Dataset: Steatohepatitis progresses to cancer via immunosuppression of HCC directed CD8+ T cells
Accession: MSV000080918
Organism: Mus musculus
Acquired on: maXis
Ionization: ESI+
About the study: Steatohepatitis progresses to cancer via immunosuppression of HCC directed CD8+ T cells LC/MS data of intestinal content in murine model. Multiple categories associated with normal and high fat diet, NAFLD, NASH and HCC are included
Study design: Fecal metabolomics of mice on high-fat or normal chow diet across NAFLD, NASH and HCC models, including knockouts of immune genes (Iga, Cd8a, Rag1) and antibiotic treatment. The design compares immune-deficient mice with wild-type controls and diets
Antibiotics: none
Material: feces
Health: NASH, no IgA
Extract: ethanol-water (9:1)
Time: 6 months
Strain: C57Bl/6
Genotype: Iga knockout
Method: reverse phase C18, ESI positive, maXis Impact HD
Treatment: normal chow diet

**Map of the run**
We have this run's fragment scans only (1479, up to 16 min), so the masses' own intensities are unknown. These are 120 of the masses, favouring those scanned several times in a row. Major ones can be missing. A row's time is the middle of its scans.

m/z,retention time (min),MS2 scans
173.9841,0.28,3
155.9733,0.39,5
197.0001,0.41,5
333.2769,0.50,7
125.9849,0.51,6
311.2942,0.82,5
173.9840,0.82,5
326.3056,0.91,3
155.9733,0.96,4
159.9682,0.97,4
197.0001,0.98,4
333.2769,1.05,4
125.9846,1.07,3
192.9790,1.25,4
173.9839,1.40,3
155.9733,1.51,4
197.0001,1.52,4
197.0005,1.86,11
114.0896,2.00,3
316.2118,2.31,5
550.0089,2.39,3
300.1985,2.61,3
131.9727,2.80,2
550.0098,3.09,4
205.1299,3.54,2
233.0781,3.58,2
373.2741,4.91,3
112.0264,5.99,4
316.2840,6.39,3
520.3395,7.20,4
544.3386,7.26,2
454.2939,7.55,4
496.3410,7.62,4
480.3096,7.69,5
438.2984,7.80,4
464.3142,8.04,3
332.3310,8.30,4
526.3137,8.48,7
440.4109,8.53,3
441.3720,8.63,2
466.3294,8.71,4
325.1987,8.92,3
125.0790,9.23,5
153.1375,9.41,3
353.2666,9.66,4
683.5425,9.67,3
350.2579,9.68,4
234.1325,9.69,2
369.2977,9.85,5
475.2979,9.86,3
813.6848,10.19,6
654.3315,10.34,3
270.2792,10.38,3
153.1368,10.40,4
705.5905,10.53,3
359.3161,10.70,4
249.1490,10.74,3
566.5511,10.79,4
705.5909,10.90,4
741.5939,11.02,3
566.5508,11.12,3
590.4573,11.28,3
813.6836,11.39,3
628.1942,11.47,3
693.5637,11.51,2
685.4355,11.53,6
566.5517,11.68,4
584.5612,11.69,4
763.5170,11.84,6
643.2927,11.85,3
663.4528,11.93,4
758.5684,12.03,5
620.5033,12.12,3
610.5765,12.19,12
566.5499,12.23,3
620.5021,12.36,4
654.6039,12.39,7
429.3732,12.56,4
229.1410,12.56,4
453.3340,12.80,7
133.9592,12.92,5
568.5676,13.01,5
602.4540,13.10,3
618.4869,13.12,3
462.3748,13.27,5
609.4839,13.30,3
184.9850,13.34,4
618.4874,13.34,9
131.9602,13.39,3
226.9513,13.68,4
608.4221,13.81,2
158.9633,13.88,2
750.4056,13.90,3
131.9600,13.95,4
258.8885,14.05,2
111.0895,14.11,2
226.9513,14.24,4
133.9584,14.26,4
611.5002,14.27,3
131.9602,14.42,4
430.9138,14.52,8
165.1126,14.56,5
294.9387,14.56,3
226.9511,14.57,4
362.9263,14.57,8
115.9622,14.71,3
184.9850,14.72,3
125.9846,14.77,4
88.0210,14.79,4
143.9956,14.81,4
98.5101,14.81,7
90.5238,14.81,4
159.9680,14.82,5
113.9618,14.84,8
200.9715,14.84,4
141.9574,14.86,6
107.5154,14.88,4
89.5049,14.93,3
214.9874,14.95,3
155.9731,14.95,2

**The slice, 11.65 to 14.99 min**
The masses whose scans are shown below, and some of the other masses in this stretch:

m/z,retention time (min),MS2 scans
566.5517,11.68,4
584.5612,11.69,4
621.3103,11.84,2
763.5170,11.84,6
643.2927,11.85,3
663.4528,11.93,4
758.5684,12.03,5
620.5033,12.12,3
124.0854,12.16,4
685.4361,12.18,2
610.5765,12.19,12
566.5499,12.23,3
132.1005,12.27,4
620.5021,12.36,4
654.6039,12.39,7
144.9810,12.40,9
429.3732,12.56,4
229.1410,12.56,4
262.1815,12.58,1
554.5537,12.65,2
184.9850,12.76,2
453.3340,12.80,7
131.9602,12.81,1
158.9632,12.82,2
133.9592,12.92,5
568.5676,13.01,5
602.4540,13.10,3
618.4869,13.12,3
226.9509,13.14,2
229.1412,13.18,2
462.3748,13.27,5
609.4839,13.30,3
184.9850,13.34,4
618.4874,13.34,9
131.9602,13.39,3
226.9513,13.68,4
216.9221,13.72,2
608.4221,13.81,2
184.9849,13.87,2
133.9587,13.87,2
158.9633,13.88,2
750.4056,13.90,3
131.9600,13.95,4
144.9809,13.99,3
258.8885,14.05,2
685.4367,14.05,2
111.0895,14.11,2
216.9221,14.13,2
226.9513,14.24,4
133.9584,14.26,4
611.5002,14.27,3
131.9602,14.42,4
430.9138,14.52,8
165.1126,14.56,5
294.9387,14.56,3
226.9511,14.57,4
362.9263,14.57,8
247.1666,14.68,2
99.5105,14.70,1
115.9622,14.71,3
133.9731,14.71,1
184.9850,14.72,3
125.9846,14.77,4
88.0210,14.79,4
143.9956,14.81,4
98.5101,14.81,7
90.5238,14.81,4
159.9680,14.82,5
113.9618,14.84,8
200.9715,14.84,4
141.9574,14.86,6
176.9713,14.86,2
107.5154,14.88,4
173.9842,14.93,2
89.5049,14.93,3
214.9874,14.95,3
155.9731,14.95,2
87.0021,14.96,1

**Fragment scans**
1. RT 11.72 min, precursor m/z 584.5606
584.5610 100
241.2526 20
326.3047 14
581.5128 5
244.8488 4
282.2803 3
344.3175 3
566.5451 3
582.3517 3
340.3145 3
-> Best ion formula, uncertain: C36H74NO4+.

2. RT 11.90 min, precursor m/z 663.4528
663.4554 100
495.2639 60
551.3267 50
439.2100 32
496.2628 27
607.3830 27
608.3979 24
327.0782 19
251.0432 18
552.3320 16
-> Ion formula C42H64O4P+; adduct and structure open. A better scan would help confirm this.

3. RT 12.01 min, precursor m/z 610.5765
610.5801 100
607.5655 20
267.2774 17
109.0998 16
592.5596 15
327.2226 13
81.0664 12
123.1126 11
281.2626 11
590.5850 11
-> Best ion formula, uncertain: C38H76NO4+.

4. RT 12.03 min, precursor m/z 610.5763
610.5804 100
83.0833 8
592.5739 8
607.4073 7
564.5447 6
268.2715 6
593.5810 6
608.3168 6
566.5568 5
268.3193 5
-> Best ion formula, uncertain: C38H76NO4+.

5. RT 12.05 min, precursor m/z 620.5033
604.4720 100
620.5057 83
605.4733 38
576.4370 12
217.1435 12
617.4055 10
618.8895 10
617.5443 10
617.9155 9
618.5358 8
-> Formula candidates: C34H71NO6P+ 0.16.

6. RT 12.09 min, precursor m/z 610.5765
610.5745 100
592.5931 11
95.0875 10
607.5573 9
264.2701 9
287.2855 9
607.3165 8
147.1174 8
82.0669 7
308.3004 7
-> Best ion formula, uncertain: C38H76NO4+. A better scan would help confirm this.

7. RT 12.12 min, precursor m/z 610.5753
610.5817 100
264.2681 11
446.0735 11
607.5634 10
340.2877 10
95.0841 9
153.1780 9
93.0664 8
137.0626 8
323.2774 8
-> Best ion formula, uncertain: C38H76NO4+.

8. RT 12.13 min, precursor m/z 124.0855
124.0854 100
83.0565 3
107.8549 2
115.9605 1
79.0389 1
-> Ion formula C6H10N3+; adduct and structure open. A better scan would help confirm this.

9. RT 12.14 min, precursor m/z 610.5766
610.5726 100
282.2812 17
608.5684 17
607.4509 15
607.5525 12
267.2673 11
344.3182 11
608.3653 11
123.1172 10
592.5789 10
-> Best ion formula, uncertain: C38H76NO4+. A better scan would help confirm this.

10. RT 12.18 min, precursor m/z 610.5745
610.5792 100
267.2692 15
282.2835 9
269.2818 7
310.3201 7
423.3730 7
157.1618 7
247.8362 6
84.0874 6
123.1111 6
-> Best ion formula, uncertain: C38H76NO4+. A better scan would help confirm this.

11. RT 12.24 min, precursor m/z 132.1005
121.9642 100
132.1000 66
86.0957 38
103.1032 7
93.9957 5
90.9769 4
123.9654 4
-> Mass differences fit CH2O2 to 86.0957.

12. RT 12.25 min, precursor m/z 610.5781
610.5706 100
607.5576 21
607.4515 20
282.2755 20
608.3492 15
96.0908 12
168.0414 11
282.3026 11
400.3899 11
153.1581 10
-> Best ion formula, uncertain: C38H76NO4+.

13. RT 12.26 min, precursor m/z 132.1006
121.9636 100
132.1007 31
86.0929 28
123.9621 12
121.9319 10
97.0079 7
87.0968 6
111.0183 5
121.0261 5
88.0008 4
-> Ion formula C6H14NO2+; adduct and structure open. A better scan would help confirm this. Some main peaks are unassigned, so the spectrum may be mixed.

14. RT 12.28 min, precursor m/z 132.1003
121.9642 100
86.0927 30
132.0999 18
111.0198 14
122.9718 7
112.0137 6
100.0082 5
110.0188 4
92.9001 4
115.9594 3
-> Ion formula C6H14NO2+; adduct and structure open. A better scan would help confirm this. Some main peaks are unassigned, so the spectrum may be mixed.

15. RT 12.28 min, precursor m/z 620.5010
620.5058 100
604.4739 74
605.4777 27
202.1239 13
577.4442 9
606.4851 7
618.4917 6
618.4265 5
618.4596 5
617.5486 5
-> Formula candidates: C34H71NO6P+ 0.32.

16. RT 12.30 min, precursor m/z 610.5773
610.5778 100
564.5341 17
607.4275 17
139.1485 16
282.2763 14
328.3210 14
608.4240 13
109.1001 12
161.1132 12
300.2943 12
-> Best ion formula, uncertain: C38H76NO4+.

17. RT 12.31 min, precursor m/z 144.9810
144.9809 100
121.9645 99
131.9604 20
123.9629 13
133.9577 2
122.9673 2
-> Best ion formula, uncertain: C2H7ClO3P+. A better scan would help confirm this. Some main peaks are unassigned, so the spectrum may be mixed.

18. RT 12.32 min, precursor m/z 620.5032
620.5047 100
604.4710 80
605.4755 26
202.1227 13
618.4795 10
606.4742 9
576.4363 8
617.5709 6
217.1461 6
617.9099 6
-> Formula candidates: C34H71NO6P+ 0.19.

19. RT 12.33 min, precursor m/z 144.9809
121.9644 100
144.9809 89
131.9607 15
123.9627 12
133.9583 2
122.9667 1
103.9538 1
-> Best ion formula, uncertain: C2H7ClO3P+. A better scan would help confirm this. Some main peaks are unassigned, so the spectrum may be mixed.

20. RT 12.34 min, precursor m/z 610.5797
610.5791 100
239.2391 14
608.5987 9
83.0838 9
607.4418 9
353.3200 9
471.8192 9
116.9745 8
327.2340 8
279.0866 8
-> Best ion formula, uncertain: C38H76NO4+. A better scan would help confirm this.

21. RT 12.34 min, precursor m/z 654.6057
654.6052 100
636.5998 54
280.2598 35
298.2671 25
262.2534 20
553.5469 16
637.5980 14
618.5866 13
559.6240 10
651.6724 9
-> Best ion formula, uncertain: C40H80NO5+.

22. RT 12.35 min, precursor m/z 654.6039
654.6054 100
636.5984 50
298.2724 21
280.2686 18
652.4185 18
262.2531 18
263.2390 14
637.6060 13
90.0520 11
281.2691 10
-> Ion formula C40H80NO5+; adduct and structure open.

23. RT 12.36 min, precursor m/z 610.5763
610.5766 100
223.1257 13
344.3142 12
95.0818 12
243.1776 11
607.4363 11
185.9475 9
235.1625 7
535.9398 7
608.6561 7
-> Best ion formula, uncertain: C38H76NO4+. A better scan would help confirm this.

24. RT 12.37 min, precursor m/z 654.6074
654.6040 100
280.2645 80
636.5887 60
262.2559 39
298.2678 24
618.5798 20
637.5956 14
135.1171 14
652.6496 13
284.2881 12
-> Ion formula C40H80NO5+; adduct and structure open. A better scan would help confirm this. Estimated probability 0.92.
Peak formulas, by exact mass: 135.1171 C10H15+; 280.2645 C18H34NO+; 618.5798 C40H76NO3+ (2 H2O lost); 636.5887 C40H78NO4+ (H2O lost); 654.6040 C40H80NO5+ (precursor)

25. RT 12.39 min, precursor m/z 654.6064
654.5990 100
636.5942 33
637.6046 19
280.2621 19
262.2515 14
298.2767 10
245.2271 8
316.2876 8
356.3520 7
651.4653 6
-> Tentatively the lipid Cer 40:1;O4 (C40H79NO5, [M+H]+). Estimated probability 0.58.
Peak formulas, by exact mass: 245.2271 C18H29+; 262.2515 C18H32N+; 280.2621 C18H34NO+; 298.2767 C18H36NO2+; 316.2876 C18H38NO3+; 356.3520 C22H46NO2+; 636.5942 C40H78NO4+ (H2O lost); 654.5990 C40H80NO5+ (precursor)

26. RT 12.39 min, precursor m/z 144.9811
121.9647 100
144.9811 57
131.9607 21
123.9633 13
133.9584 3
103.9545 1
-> Likely inorganic or metal-containing ion. Estimated probability 0.80.

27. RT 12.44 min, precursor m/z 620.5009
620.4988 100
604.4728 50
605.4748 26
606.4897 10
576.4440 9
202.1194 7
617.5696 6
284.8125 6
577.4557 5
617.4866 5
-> Tentatively the lipid Cer 36:1;O3 (C36H71NO4, [M+K]+). This ion alone may not settle the call. Estimated probability 0.69.
Peak formulas, by exact mass: 576.4440 C33H63KNO4+ (C3H8 lost); 577.4557 C34H66KO4+ (C2H5N lost); 604.4728 C35H67KNO4+ (CH4 lost); 606.4897 C35H69KNO4+ (CH2 lost); 620.4988 C36H71KNO4+ (precursor)

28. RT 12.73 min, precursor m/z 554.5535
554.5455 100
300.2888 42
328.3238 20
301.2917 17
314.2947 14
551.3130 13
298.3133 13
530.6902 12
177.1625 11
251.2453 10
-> Formula candidates: C35H72NO3+ 0.23.

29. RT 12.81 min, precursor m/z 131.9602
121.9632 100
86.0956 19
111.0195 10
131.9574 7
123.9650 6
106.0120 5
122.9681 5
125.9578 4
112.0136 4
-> Likely inorganic or metal-containing ion. Estimated probability 0.80.

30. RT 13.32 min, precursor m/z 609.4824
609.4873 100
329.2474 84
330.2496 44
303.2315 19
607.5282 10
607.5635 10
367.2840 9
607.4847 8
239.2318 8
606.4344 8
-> Best ion formula, uncertain: C40H65O4+. A better scan would help confirm this. Estimated probability 0.62.
Peak formulas, by exact mass: 303.2315 C20H31O2+; 329.2474 C22H33O2+; 367.2840 C22H39O4+; 609.4873 C40H65O4+ (precursor)

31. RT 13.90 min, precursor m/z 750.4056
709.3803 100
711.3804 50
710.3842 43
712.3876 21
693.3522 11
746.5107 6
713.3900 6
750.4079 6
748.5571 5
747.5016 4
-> Formula candidates: C39H60NO13+ 0.16.

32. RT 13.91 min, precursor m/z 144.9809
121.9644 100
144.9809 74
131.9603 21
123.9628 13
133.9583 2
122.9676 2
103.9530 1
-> Likely inorganic or metal-containing ion. Estimated probability 0.80.

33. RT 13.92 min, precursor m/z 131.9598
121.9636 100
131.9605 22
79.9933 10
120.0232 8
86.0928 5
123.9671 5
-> Likely inorganic or metal-containing ion. A better scan would help confirm this. Estimated probability 0.77.

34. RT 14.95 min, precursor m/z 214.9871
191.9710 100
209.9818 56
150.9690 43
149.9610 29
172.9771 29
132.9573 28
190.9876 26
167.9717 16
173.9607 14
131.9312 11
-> Likely inorganic or metal-containing ion. Estimated probability 0.80.

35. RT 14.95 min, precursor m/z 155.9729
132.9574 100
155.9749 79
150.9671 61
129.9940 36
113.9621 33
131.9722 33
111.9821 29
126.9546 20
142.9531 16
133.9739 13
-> Likely inorganic or metal-containing ion. Estimated probability 0.80.

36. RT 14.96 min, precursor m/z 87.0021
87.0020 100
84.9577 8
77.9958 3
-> Likely inorganic or metal-containing ion. A better scan would help confirm this. Estimated probability 0.78.

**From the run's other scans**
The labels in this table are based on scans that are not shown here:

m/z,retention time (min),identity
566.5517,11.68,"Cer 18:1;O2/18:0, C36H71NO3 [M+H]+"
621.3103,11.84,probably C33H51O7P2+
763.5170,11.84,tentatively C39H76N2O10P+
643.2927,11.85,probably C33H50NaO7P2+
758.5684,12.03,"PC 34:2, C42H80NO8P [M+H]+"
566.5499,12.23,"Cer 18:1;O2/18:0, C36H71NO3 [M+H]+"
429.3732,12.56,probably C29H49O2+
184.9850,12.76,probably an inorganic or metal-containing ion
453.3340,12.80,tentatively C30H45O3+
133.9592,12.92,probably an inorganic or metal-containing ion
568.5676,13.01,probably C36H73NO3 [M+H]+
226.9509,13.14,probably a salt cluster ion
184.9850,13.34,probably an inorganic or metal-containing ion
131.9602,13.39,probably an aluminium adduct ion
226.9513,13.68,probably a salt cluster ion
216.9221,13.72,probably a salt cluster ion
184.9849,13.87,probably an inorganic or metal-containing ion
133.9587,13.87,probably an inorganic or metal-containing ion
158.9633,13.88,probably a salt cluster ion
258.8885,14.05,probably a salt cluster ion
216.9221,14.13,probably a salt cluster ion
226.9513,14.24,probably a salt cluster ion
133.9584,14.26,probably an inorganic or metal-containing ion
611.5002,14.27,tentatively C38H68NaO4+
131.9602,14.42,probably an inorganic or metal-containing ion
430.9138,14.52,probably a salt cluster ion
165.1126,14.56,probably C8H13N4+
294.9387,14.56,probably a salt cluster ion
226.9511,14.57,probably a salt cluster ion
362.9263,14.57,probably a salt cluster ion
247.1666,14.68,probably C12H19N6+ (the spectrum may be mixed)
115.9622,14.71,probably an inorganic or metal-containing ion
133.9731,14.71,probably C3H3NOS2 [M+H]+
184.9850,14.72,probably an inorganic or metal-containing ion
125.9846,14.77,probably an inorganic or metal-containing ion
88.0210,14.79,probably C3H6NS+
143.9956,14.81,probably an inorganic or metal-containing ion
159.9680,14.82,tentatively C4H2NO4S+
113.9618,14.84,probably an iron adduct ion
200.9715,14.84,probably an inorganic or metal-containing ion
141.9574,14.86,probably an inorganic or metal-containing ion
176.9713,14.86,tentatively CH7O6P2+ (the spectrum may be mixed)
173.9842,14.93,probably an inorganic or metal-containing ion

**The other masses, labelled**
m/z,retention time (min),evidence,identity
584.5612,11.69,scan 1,tentatively C36H74NO4+
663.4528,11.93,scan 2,probably C42H64O4P+
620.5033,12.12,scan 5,no label
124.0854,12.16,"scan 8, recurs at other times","probably C6H10N3+ (perhaps background, or a peak's tail)"
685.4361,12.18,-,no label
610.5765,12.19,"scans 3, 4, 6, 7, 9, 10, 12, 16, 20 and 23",tentatively C38H76NO4+
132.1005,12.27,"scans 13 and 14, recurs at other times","probably C6H14NO2+ (the spectrum may be mixed) (perhaps background, or a peak's tail)"
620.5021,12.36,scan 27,"tentatively Cer 36:1;O3, C36H71NO4 [M+K]+"
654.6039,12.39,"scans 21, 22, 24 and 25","tentatively Cer 40:1;O4, C40H79NO5 [M+H]+"
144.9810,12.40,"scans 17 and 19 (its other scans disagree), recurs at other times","tentatively C2H7ClO3P+ (the spectrum may be mixed) (perhaps background, or a peak's tail)"
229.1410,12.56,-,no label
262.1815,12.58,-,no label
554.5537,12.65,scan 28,no label
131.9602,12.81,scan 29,probably an inorganic or metal-containing ion
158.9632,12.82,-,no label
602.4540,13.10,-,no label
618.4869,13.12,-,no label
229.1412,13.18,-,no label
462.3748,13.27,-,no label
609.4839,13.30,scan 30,tentatively C40H65O4+
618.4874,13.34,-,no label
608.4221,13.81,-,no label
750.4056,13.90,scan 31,no label
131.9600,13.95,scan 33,probably an inorganic or metal-containing ion
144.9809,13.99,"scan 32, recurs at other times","probably an inorganic or metal-containing ion (perhaps background, or a peak's tail)"
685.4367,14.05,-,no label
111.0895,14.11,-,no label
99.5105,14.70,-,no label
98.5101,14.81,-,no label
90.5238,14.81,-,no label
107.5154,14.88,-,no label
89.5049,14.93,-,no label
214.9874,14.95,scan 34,probably an inorganic or metal-containing ion
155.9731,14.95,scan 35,probably an inorganic or metal-containing ion
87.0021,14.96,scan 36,probably an inorganic or metal-containing ion